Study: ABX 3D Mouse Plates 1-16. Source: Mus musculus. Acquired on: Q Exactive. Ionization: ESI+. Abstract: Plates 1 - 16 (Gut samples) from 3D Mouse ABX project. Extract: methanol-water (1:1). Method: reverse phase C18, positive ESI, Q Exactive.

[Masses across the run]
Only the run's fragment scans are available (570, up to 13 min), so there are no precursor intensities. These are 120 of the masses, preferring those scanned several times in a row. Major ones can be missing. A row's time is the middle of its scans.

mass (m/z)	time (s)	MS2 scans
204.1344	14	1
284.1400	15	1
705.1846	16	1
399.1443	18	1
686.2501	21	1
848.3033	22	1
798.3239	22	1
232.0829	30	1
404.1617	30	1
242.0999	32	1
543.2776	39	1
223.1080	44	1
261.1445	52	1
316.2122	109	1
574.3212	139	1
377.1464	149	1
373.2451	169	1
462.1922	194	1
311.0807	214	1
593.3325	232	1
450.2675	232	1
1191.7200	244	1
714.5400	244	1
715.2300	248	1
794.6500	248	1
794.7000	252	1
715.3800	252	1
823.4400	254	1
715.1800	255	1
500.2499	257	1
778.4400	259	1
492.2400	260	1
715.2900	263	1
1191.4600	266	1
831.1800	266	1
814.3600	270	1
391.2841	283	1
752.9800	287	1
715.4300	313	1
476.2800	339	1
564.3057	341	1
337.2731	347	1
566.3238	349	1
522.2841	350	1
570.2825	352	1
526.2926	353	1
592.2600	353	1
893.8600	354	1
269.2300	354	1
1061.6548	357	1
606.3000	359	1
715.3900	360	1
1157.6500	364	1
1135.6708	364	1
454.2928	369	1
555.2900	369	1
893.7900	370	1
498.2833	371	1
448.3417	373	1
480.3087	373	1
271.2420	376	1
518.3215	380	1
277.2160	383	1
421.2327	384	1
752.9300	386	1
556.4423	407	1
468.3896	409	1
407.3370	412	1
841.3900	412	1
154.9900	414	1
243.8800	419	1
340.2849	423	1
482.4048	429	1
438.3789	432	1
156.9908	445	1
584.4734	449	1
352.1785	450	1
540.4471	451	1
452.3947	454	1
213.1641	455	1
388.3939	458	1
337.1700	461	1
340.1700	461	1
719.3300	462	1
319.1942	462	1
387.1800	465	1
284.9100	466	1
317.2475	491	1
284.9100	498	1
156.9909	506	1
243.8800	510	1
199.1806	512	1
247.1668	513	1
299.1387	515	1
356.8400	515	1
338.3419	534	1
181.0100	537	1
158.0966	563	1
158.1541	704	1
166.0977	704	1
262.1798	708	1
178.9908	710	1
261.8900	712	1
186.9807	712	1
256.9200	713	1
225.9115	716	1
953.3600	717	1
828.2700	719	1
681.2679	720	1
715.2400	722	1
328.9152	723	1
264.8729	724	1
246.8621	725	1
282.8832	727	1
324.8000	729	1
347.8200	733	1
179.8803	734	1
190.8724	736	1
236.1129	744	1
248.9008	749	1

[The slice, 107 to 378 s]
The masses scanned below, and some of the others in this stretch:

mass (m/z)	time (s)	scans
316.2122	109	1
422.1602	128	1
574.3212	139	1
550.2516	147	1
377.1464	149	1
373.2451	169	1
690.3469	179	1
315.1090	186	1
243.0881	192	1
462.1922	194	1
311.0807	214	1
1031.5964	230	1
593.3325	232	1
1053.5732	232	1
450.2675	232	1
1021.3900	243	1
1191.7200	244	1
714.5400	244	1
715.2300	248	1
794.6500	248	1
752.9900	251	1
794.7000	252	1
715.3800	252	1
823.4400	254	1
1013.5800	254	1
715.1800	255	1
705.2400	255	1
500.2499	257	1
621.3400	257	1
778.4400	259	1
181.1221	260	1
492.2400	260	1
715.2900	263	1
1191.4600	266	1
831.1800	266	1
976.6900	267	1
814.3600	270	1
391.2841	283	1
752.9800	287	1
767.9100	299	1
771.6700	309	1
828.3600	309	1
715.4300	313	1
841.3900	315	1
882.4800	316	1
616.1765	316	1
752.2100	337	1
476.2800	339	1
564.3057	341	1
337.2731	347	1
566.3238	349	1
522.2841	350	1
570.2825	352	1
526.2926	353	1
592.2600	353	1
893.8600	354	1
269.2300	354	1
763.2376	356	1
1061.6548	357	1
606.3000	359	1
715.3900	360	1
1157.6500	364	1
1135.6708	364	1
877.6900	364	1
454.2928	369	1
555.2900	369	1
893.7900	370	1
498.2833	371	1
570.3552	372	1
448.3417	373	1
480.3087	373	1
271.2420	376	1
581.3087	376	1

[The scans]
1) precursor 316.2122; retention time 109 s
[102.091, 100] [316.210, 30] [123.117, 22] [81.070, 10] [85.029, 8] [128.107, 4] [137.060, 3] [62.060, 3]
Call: Ion C16H30NO5+, likely [M+H]+ of C16H29NO5; structure open. Estimated probability 0.90. Likely class: Fatty Acyls.
Peaks: 316.210 precursor; 123.117 C9H15+; 102.091 C5H12NO+; 85.029 C4H5O2+; 81.070 C6H9+
Chance of each structure for C16H29NO5 [M+H]+: COC(=O)CCC(=O)OCCN1C(C)(C)CC(O)CC1(C)C, p=0.11; CC1(C)CC(OC(=O)CCCC(=O)O)CC(C)(C)N1CCO (in silico), p=0.03; COC(=O)CCC(=O)OC1CC(C)(C)N(CCO)C(C)(C)C1 (in silico), p=0.03; none of these, p=0.83

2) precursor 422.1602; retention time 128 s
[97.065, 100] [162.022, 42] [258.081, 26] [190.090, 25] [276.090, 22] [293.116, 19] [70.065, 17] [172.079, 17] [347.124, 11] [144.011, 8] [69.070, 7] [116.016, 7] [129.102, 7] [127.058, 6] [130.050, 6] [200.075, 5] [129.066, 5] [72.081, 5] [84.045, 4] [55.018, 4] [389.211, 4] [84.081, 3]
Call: Ion C16H28N3O8S+, likely [M+H]+ of C16H27N3O8S; structure open. Estimated probability 0.93.
Peaks: 293.116 C11H21N2O5S+; 276.090 C11H18NO5S+; 258.081 C14H14N2OS+•; 200.075 C9H14NO2S+; 190.090 C8H16NO2S+; 172.079 C8H14NOS+; 162.022 C5H8NO3S+; 144.011 C5H6NO2S+; 130.050 C5H8NO3+; 129.102 C6H13N2O+; 129.066 C5H9N2O2+; 127.058 C7H11S+; 116.016 C4H6NOS+; 97.065 C6H9O+; 84.045 C4H6NO+; 72.081 C4H10N+; 70.065 C4H8N+; 69.070 C5H9+; 55.018 C3H3O+
Chance of each structure for C16H27N3O8S [M+H]+: CCCC(CC(=O)O)SCC(NC(=O)CCC(N)C(=O)O)C(=O)NCC(=O)O (in silico), p=0.11; CCC(O)C(CC=O)SCC(NC(=O)CCC(N)C(=O)O)C(=O)NCC(=O)O (in silico), p=0.03; none of these, p=0.86

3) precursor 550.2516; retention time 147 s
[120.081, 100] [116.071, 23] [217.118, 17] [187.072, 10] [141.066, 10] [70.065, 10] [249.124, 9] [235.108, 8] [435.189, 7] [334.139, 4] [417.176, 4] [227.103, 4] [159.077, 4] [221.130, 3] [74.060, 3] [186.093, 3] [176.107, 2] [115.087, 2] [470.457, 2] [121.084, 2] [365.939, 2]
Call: Ion C25H36N5O9+, likely [M+H]+ of C25H35N5O9; structure open. Estimated probability 0.99.
Peaks: 334.139 C16H20N3O5+; 249.124 C13H17N2O3+; 235.108 C12H15N2O3+; 217.118 C9H17N2O4+; 187.072 C7H11N2O4+; 141.066 C6H9N2O2+; 120.081 C8H10N+; 116.071 C5H10NO2+; 70.065 C4H8N+

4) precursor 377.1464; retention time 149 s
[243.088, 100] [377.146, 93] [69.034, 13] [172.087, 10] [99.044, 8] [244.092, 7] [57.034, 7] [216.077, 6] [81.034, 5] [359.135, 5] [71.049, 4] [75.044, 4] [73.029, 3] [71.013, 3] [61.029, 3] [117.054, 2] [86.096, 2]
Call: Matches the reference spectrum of Riboflavin. Formula C17H20N4O6, ion [M+H]+, structure Cc1cc2nc3c(=O)[nH]c(=O)nc-3n(CC(O)C(O)C(O)CO)c2cc1C.
Peaks: 377.146 precursor; 359.135 C17H19N4O5+ loss of H2O; 243.088 C12H11N4O2+ (*n1c2nc(=O)[nH]c(=O)c-2nc2cc(C)c(C)cc21); 216.077 C11H10N3O2+; 172.087 C10H10N3+; 117.054 C5H9O3+; 99.044 C5H7O2+; 81.034 C5H5O+; 75.044 C3H7O2+; 73.029 C3H5O2+; 71.049 C4H7O+; 71.013 C3H3O2+; 69.034 C4H5O+; 61.029 C2H5O2+; 57.034 C3H5O+

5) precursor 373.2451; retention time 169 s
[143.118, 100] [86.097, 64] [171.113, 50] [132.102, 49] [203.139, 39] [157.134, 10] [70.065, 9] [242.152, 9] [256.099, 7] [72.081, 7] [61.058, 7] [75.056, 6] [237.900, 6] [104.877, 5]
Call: Ion C17H33N4O5+, likely [M+H]+ of C17H32N4O5; structure open. Estimated probability 0.99.
Peaks: 203.139 C9H19N2O3+; 171.113 C8H15N2O2+; 157.134 C8H17N2O+; 143.118 C7H15N2O+; 132.102 C6H14NO2+; 86.097 C5H12N+; 75.056 C2H7N2O+; 72.081 C4H10N+; 70.065 C4H8N+

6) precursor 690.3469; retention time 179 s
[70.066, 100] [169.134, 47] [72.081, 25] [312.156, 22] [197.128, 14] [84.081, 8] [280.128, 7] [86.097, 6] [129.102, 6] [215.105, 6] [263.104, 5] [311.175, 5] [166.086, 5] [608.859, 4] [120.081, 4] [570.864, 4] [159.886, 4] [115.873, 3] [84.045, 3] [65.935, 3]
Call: Ion C32H48N7O10+, likely [M+H]+ of C32H47N7O10; structure open. Estimated probability 0.95.
Peaks: 311.175 C19H23N2O2+; 280.128 C13H18N3O4+; 215.105 C10H11N6+; 197.128 C10H17N2O2+; 169.134 C9H17N2O+; 166.086 C9H12NO2+; 129.102 C6H13N2O+; 120.081 C8H10N+; 86.097 C5H12N+; 84.081 C5H10N+; 72.081 C4H10N+; 70.066 C4H8N+
Chance of each structure for C32H47N7O10 [M+H]+: CC(C)C(N)C(=O)NC(CC(=O)O)C(=O)N1CCCC1C(=O)NC(C(=O)NC(CC(N)=O)C(=O)NC(Cc1ccccc1)C(=O)O)C(C)C (in silico), p=0.21; none of these, p=0.79

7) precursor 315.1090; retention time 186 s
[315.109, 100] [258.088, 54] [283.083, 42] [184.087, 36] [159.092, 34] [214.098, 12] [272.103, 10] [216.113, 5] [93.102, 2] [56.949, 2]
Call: Ion C15H15N4O4+, likely [M+H]+ of C15H14N4O4; structure open. Estimated probability 0.97.
Peaks: 315.109 precursor; 283.083 C14H11N4O3+ loss of CH4O; 272.103 C14H14N3O3+ loss of HNCO; 258.088 C13H12N3O3+ loss of C2H3NO; 216.113 C12H14N3O+ loss of C3HNO3; 214.098 C12H12N3O+; 184.087 C11H10N3+; 159.092 C10H11N2+

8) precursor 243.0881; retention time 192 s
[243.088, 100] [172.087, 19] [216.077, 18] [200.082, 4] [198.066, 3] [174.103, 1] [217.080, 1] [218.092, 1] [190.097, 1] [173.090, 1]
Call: lumichrome, C12H10N4O2, [M+H]+, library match (level 2). SMILES Cc1cc2nc3nc(O)nc(O)c3nc2cc1C.
Peaks: 243.088 precursor; 216.077 C11H10N3O2+ loss of HCN; 200.082 C11H10N3O+ loss of HNCO; 198.066 C11H8N3O+ loss of CH3NO; 172.087 C10H10N3+ loss of C2HNO2

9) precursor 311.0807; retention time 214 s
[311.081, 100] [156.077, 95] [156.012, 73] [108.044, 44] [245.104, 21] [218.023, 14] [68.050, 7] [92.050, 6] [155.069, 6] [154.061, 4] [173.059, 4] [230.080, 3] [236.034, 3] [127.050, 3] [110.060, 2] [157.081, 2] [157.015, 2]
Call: Level 2: Sulfadimethoxine | C12H14N4O4S | [M+H]+ | COc1cc(NS(=O)(=O)c2ccc(N)cc2)nc(OC)n1.
Peaks: 311.081 precursor; 245.104 C12H13N4O2+ loss of H2O2S; 218.023 C6H8N3O4S+ (*S(=O)(=O)Nc1cc(OC)nc(OC)n1); 156.077 C6H10N3O2+ (*Nc1cc(OC)nc(OC)n1); 156.012 C6H6NO2S+ (*S(=O)(=O)c1ccc(N)cc1); 154.061 C6H8N3O2+ (*Nc1cc(OC)nc(OC)n1); 127.050 C5H7N2O2+; 110.060 C6H8NO+; 108.044 C6H6NO+; 92.050 C6H6N+ (*c1ccc(N)cc1)

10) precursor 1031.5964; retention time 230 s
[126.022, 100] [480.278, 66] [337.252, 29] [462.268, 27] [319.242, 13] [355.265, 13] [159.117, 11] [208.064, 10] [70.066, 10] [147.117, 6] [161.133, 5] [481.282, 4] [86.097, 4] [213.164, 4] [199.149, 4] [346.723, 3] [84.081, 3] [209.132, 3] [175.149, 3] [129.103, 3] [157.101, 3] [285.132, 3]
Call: Composition C52H91N2O14S2+; not identified further. Estimated probability 0.99.
Peaks: 480.278 C26H42NO5S+; 462.268 C26H40NO4S+; 355.265 C24H35O2+; 208.064 C7H14NO4S+; 161.133 C12H17+; 159.117 C12H15+; 147.117 C11H15+; 126.022 C2H8NO3S+; 70.066 C4H8N+

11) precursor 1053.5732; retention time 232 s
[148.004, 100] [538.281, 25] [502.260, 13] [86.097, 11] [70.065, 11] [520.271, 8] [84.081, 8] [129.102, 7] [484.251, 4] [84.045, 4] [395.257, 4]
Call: Composition C52H90N2NaO14S2+; not identified further. Estimated probability 1.00.
Peaks: 148.004 C2H7NNaO3S+; 129.102 C6H13N2O+; 86.097 C5H12N+; 84.081 C5H10N+; 70.065 C4H8N+
Chance of each structure for C26H45NO7S [2M+Na]+: taurohyocholic acid, CC(CCC(=O)NCCS(=O)(=O)O)C1CCC2C3C(O)C(O)C4CC(O)CCC4(C)C3CCC12C, p=0.13; Taurocholic acid, CC(CCC(=O)NCCS(=O)(=O)O)C1CCC2C3C(O)CC4CC(O)CCC4(C)C3CC(O)C12C, p=0.07; none of these, p=0.80

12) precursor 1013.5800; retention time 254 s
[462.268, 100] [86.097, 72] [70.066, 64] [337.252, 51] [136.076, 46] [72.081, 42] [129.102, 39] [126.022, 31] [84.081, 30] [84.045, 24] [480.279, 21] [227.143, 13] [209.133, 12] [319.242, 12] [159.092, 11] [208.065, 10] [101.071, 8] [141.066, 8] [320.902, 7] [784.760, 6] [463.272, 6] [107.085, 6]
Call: Composition C52H89N2O13S2+; not identified further. Another ion of the same compound would help confirm this. Estimated probability 0.95.
Peaks: 462.268 C26H40NO4S+; 227.143 C16H19O+; 208.065 C7H14NO4S+; 159.092 C10H11N2+; 141.066 C6H9N2O2+; 136.076 C8H10NO+; 129.102 C6H13N2O+; 126.022 C2H8NO3S+; 107.085 C8H11+; 101.071 C4H9N2O+; 86.097 C5H12N+; 84.081 C5H10N+; 84.045 C4H6NO+; 72.081 C4H10N+; 70.066 C4H8N+

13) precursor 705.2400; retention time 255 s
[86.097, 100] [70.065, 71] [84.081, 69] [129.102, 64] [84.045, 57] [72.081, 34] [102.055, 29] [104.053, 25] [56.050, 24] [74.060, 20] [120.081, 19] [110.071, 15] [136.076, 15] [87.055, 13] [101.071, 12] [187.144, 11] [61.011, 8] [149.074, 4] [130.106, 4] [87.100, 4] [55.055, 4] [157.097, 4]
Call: Formula only (level 4): ion C25H46N4O15PS+; adduct uncertain.
Peaks: 187.144 C9H19N2O2+; 149.074 C5H13N2OS+; 136.076 C8H10NO+; 129.102 C6H13N2O+; 120.081 C8H10N+; 110.071 C5H8N3+; 104.053 C4H10NS+; 102.055 C4H8NO2+; 101.071 C4H9N2O+; 87.055 C3H7N2O+; 86.097 C5H12N+; 84.081 C5H10N+; 84.045 C4H6NO+; 74.060 C3H8NO+; 72.081 C4H10N+; 70.065 C4H8N+; 61.011 C2H5S+; 56.050 C3H6N+

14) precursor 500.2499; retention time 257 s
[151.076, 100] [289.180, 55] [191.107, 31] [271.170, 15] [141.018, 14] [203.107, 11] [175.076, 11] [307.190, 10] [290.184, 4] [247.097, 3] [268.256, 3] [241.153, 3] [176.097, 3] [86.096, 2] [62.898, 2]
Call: Ion C24H38NO10+, likely [M+NH4]+ of C24H34O10; structure open. Estimated probability 0.96.
Peaks: 307.190 C18H27O4+; 289.180 C18H25O3+; 271.170 C18H23O2+; 203.107 C13H15O2+; 191.107 C12H15O2+; 175.076 C11H11O2+; 151.076 C9H11O2+; 141.018 C6H5O4+

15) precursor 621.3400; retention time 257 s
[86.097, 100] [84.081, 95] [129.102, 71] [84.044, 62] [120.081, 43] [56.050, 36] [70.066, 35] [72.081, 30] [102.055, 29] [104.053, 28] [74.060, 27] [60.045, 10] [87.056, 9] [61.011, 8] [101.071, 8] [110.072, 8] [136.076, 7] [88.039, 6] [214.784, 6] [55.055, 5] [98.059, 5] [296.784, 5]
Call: Small ions: 136.076 C8H10NO+, 129.102 C6H13N2O+, 120.081 C8H10N+, 102.055 C4H8NO2+, 101.071 C4H9N2O+, 88.039 C3H6NO2+, 87.056 C3H7N2O+, 86.097 C5H12N+, 84.081 C5H10N+, 84.044 C4H6NO+, 74.060 C3H8NO+, 72.081 C4H10N+, 70.066 C4H8N+, 60.045 C2H6NO+, 56.050 C3H6N+. Commonly read as 120.081 (phenylalanine immonium), 86.097 (leucine or isoleucine immonium), 84.081 (lysine or pipecolate immonium), though other structures fit. No formula scored well. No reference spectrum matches.

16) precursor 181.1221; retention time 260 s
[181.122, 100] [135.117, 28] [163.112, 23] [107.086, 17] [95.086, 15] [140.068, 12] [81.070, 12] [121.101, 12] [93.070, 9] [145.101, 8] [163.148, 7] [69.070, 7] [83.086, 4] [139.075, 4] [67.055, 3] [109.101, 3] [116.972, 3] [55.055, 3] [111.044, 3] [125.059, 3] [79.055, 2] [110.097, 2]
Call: Level 3: C11H16O2 | [M+H]+ | Dihydroactinidiolide or isomer | CC1(C)CCCC2(C)OC(=O)C=C12.
Peaks: 181.122 precursor; 163.112 C11H15O+ loss of H2O; 145.101 C11H13+ loss of 2 H2O; 139.075 C8H11O2+ loss of C3H6; 135.117 C10H15+ loss of CH2O2; 125.059 C7H9O2+ loss of C4H8; 121.101 C9H13+ loss of C2H4O2; 111.044 C6H7O2+ loss of C5H10; 109.101 C8H13+ loss of C3H4O2; 107.086 C8H11+ loss of C3H6O2; 95.086 C7H11+ loss of C4H6O2; 93.070 C7H9+ loss of C4H8O2; 83.086 C6H11+ loss of C5H6O2; 81.070 C6H9+; 79.055 C6H7+; 69.070 C5H9+; 67.055 C5H7+; 55.055 C4H7+

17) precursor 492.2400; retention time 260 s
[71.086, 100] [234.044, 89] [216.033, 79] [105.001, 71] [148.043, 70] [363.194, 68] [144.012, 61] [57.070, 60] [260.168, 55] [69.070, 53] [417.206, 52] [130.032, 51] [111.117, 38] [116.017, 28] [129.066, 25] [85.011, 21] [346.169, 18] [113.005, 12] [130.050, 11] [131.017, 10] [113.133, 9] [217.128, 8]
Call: Ion C21H38N3O8S+, likely [M+H]+ of C21H37N3O8S; structure open. Estimated probability 0.99.
Peaks: 417.206 C19H33N2O6S+ loss of C2H5NO2; 363.194 C16H31N2O5S+; 346.169 C16H28NO5S+; 260.168 C13H26NO2S+; 234.044 C8H12NO5S+; 216.033 C8H10NO4S+; 148.043 C5H10NO2S+; 144.012 C5H6NO2S+; 131.017 C5H7O2S+; 130.050 C5H8NO3+; 130.032 C5H8NOS+; 129.066 C5H9N2O2+; 116.017 C4H6NOS+; 113.133 C8H17+; 113.005 C5H5OS+; 111.117 C8H15+; 105.001 C3H5O2S+; 85.011 C4H5S+; 71.086 C5H11+; 69.070 C5H9+; 57.070 C4H9+
Chance of each structure for C21H37N3O8S [M+H]+: CCCCC(CC)COC(=O)CCSCC(NC(=O)CCC(N)C(=O)O)C(=O)NCC(=O)O (in silico), p=0.13; CCCCCCCCOC(=O)CCSCC(NC(=O)CCC(N)C(=O)O)C(=O)NCC(=O)O (in silico), p=0.04; none of these, p=0.83

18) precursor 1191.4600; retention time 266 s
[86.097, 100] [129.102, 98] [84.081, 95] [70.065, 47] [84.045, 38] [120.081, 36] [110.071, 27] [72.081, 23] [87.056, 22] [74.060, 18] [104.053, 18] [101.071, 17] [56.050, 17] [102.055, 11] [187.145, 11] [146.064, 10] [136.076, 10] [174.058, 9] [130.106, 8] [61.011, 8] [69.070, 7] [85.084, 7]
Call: Small ions: 129.102 C6H13N2O+, 120.081 C8H10N+, 110.071 C5H8N3+, 102.055 C4H8NO2+, 101.071 C4H9N2O+, 87.056 C3H7N2O+, 86.097 C5H12N+, 84.081 C5H10N+, 84.045 C4H6NO+, 74.060 C3H8NO+, 72.081 C4H10N+, 70.065 C4H8N+, 69.070 C5H9+, 56.050 C3H6N+. Commonly read as 120.081 (phenylalanine immonium), 110.071 (histidine immonium), 86.097 (leucine or isoleucine immonium), though other structures fit. No formula scored well. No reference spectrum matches.

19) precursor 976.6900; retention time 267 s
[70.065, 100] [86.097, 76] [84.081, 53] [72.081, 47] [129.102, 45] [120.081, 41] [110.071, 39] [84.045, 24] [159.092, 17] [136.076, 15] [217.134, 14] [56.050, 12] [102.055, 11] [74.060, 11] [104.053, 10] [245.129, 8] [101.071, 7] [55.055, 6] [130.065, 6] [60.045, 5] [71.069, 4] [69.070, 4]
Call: Small ions: 159.092 C10H11N2+, 136.076 C8H10NO+, 130.065 C9H8N+, 129.102 C6H13N2O+, 120.081 C8H10N+, 110.071 C5H8N3+, 102.055 C4H8NO2+, 101.071 C4H9N2O+, 86.097 C5H12N+, 84.081 C5H10N+, 84.045 C4H6NO+, 74.060 C3H8NO+, 72.081 C4H10N+, 70.065 C4H8N+, 60.045 C2H6NO+, 56.050 C3H6N+, 55.055 C4H7+. Commonly read as 159.092 (tryptophan immonium), 120.081 (phenylalanine immonium), 110.071 (histidine immonium), though other structures fit. No formula scored well. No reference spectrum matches.

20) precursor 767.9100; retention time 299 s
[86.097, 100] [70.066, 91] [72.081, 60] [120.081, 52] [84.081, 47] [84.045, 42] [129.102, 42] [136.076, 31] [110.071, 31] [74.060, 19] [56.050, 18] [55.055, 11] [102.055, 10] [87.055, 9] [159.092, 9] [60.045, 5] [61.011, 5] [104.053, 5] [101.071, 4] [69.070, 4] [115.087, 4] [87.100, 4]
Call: Small ions: 159.092 C10H11N2+, 136.076 C8H10NO+, 129.102 C6H13N2O+, 120.081 C8H10N+, 110.071 C5H8N3+, 102.055 C4H8NO2+, 87.055 C3H7N2O+, 86.097 C5H12N+, 84.081 C5H10N+, 84.045 C4H6NO+, 74.060 C3H8NO+, 72.081 C4H10N+, 70.066 C4H8N+, 60.045 C2H6NO+, 56.050 C3H6N+, 55.055 C4H7+. Commonly read as 136.076 (tyrosine immonium), 120.081 (phenylalanine immonium), 110.071 (histidine immonium), though other structures fit. No formula scored well. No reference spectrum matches.

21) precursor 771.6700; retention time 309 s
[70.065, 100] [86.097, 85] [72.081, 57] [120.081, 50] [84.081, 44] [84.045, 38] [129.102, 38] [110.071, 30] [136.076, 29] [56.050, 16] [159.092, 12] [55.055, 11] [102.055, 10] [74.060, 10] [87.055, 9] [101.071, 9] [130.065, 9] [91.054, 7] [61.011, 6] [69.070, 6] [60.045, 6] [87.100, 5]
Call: Small ions: 159.092 C10H11N2+, 136.076 C8H10NO+, 130.065 C9H8N+, 129.102 C6H13N2O+, 120.081 C8H10N+, 110.071 C5H8N3+, 102.055 C4H8NO2+, 101.071 C4H9N2O+, 91.054 C7H7+, 87.055 C3H7N2O+, 86.097 C5H12N+, 84.081 C5H10N+, 84.045 C4H6NO+, 74.060 C3H8NO+, 72.081 C4H10N+, 70.065 C4H8N+, 69.070 C5H9+, 60.045 C2H6NO+, 56.050 C3H6N+, 55.055 C4H7+. Commonly read as 136.076 (tyrosine immonium), 120.081 (phenylalanine immonium), 110.071 (histidine immonium), though other structures fit. No formula scored well. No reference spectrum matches.

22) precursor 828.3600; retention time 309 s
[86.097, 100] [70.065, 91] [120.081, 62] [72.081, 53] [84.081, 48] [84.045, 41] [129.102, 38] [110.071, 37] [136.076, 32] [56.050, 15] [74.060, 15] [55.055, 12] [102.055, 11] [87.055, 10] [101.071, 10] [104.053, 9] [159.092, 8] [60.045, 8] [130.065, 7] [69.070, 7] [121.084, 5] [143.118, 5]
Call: Small ions: 159.092 C10H11N2+, 136.076 C8H10NO+, 130.065 C9H8N+, 129.102 C6H13N2O+, 120.081 C8H10N+, 110.071 C5H8N3+, 102.055 C4H8NO2+, 101.071 C4H9N2O+, 87.055 C3H7N2O+, 86.097 C5H12N+, 84.081 C5H10N+, 84.045 C4H6NO+, 74.060 C3H8NO+, 72.081 C4H10N+, 70.065 C4H8N+, 69.070 C5H9+, 60.045 C2H6NO+, 56.050 C3H6N+, 55.055 C4H7+. Commonly read as 136.076 (tyrosine immonium), 120.081 (phenylalanine immonium), 110.071 (histidine immonium), though other structures fit. No formula scored well. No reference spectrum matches.

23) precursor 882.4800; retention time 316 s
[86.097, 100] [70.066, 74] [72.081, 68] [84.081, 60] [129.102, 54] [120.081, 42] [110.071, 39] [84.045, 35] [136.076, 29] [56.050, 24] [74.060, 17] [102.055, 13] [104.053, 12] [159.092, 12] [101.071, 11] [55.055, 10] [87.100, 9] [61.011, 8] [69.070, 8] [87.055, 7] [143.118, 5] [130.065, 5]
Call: Small ions: 159.092 C10H11N2+, 143.118 C7H15N2O+, 136.076 C8H10NO+, 130.065 C9H8N+, 129.102 C6H13N2O+, 120.081 C8H10N+, 110.071 C5H8N3+, 102.055 C4H8NO2+, 101.071 C4H9N2O+, 87.055 C3H7N2O+, 86.097 C5H12N+, 84.081 C5H10N+, 84.045 C4H6NO+, 74.060 C3H8NO+, 72.081 C4H10N+, 70.066 C4H8N+, 69.070 C5H9+, 56.050 C3H6N+, 55.055 C4H7+. Commonly read as 136.076 (tyrosine immonium), 120.081 (phenylalanine immonium), 110.071 (histidine immonium), though other structures fit. No formula scored well. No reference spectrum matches.

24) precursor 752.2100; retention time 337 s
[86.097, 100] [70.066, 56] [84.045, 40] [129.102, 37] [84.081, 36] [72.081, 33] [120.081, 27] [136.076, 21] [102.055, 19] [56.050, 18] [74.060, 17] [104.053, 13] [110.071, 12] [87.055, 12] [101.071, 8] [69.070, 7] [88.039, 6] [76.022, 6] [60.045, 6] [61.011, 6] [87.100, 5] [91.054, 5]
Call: Small ions: 136.076 C8H10NO+, 129.102 C6H13N2O+, 120.081 C8H10N+, 110.071 C5H8N3+, 102.055 C4H8NO2+, 101.071 C4H9N2O+, 88.039 C3H6NO2+, 87.055 C3H7N2O+, 86.097 C5H12N+, 84.081 C5H10N+, 84.045 C4H6NO+, 74.060 C3H8NO+, 72.081 C4H10N+, 70.066 C4H8N+, 69.070 C5H9+, 60.045 C2H6NO+, 56.050 C3H6N+. Commonly read as 136.076 (tyrosine immonium), 120.081 (phenylalanine immonium), 86.097 (leucine or isoleucine immonium), though other structures fit. No formula scored well. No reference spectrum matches.

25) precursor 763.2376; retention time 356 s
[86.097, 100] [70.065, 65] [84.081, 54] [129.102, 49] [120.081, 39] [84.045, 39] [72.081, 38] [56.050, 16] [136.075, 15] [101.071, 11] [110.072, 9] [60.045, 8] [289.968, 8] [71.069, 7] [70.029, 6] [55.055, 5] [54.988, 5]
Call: Small ions: 129.102 C6H13N2O+, 120.081 C8H10N+, 110.072 C5H8N3+, 101.071 C4H9N2O+, 86.097 C5H12N+, 84.081 C5H10N+, 84.045 C4H6NO+, 72.081 C4H10N+, 70.065 C4H8N+, 70.029 C3H4NO+, 60.045 C2H6NO+, 56.050 C3H6N+, 55.055 C4H7+. Commonly read as 120.081 (phenylalanine immonium), 86.097 (leucine or isoleucine immonium), 84.081 (lysine or pipecolate immonium), though other structures fit. No formula scored well. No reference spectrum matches.

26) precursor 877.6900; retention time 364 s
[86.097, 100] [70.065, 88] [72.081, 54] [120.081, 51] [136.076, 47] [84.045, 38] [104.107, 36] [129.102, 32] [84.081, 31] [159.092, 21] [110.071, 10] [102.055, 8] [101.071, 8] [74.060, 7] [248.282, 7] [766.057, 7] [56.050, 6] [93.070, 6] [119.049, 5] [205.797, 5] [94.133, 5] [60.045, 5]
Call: Small ions: 159.092 C10H11N2+, 136.076 C8H10NO+, 129.102 C6H13N2O+, 120.081 C8H10N+, 110.071 C5H8N3+, 104.107 C5H14NO+, 102.055 C4H8NO2+, 101.071 C4H9N2O+, 93.070 C7H9+, 86.097 C5H12N+, 84.081 C5H10N+, 84.045 C4H6NO+, 74.060 C3H8NO+, 72.081 C4H10N+, 70.065 C4H8N+, 56.050 C3H6N+. Commonly read as 159.092 (tryptophan immonium), 136.076 (tyrosine immonium), 120.081 (phenylalanine immonium), though other structures fit. No formula scored well. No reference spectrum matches.

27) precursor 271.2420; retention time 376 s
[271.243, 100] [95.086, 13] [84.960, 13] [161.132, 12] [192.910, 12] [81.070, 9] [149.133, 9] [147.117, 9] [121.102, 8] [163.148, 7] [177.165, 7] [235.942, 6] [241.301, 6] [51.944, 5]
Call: Tentative composition C20H31+. Estimated probability 0.87.
Peaks: 271.243 precursor; 177.165 C13H21+ loss of C7H10; 163.148 C12H19+; 161.132 C12H17+; 149.133 C11H17+; 147.117 C11H15+; 121.102 C9H13+; 95.086 C7H11+; 81.070 C6H9+

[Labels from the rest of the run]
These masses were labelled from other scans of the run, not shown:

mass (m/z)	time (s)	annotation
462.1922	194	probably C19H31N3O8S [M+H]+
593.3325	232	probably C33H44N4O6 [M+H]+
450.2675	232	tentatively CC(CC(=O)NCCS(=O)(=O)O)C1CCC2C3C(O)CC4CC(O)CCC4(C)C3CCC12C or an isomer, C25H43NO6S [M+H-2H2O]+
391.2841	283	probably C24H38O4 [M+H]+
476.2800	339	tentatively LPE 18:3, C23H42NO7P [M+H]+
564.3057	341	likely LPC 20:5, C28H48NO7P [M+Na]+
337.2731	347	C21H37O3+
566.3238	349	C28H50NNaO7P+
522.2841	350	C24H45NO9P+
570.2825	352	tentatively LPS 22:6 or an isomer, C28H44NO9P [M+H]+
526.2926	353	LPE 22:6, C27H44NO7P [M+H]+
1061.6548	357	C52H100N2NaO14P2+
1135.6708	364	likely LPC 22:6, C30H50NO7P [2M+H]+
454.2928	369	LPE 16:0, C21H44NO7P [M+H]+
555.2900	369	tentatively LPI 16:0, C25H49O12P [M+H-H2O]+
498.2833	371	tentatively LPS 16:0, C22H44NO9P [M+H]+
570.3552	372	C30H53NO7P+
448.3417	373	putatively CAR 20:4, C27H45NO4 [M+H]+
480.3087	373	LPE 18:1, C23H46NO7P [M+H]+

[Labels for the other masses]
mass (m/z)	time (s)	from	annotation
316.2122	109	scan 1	probably C16H29NO5 [M+H]+
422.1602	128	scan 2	probably C16H27N3O8S [M+H]+
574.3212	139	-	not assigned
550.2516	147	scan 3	probably C25H35N5O9 [M+H]+
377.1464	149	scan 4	putatively Riboflavin, C17H20N4O6 [M+H]+
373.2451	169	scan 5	probably C17H32N4O5 [M+H]+
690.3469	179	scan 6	probably C32H47N7O10 [M+H]+
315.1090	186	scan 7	probably C15H14N4O4 [M+H]+
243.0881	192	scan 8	putatively lumichrome, C12H10N4O2 [M+H]+
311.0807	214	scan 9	putatively Sulfadimethoxine, C12H14N4O4S [M+H]+, often an added standard
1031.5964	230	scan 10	C52H91N2O14S2+
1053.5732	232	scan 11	C52H90N2NaO14S2+
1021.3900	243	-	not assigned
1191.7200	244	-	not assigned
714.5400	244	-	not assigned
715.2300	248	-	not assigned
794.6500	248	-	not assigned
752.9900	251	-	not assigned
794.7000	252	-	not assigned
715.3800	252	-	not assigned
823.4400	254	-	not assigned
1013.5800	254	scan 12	probably C52H89N2O13S2+
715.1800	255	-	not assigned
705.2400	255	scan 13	C25H46N4O15PS+
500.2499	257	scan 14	probably C24H34O10 [M+NH4]+
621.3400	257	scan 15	not assigned
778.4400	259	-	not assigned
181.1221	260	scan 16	tentatively Dihydroactinidiolide or an isomer, C11H16O2 [M+H]+
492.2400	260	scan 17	probably C21H37N3O8S [M+H]+
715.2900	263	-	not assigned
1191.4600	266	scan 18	not assigned
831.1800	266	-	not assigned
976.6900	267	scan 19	not assigned
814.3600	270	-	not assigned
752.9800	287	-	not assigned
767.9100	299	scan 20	not assigned
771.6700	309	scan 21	not assigned
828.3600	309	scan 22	not assigned
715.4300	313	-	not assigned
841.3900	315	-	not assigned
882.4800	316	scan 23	not assigned
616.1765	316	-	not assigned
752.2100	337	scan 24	not assigned
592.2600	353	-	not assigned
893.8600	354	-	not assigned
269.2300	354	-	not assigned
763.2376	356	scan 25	not assigned
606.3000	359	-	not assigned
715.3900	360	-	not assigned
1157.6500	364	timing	probably [2M+Na]+ of the molecule that gives 1135.6708 (likely LPC 22:6)
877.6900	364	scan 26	not assigned
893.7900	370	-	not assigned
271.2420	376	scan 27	tentatively C20H31+
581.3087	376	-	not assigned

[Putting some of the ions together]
- At 364 s, 2 masses probably come from one molecule, likely LPC 22:6 (C30H50NO7P): 1135.6708 [2M+H]+ and 1157.6500 [2M+Na]+.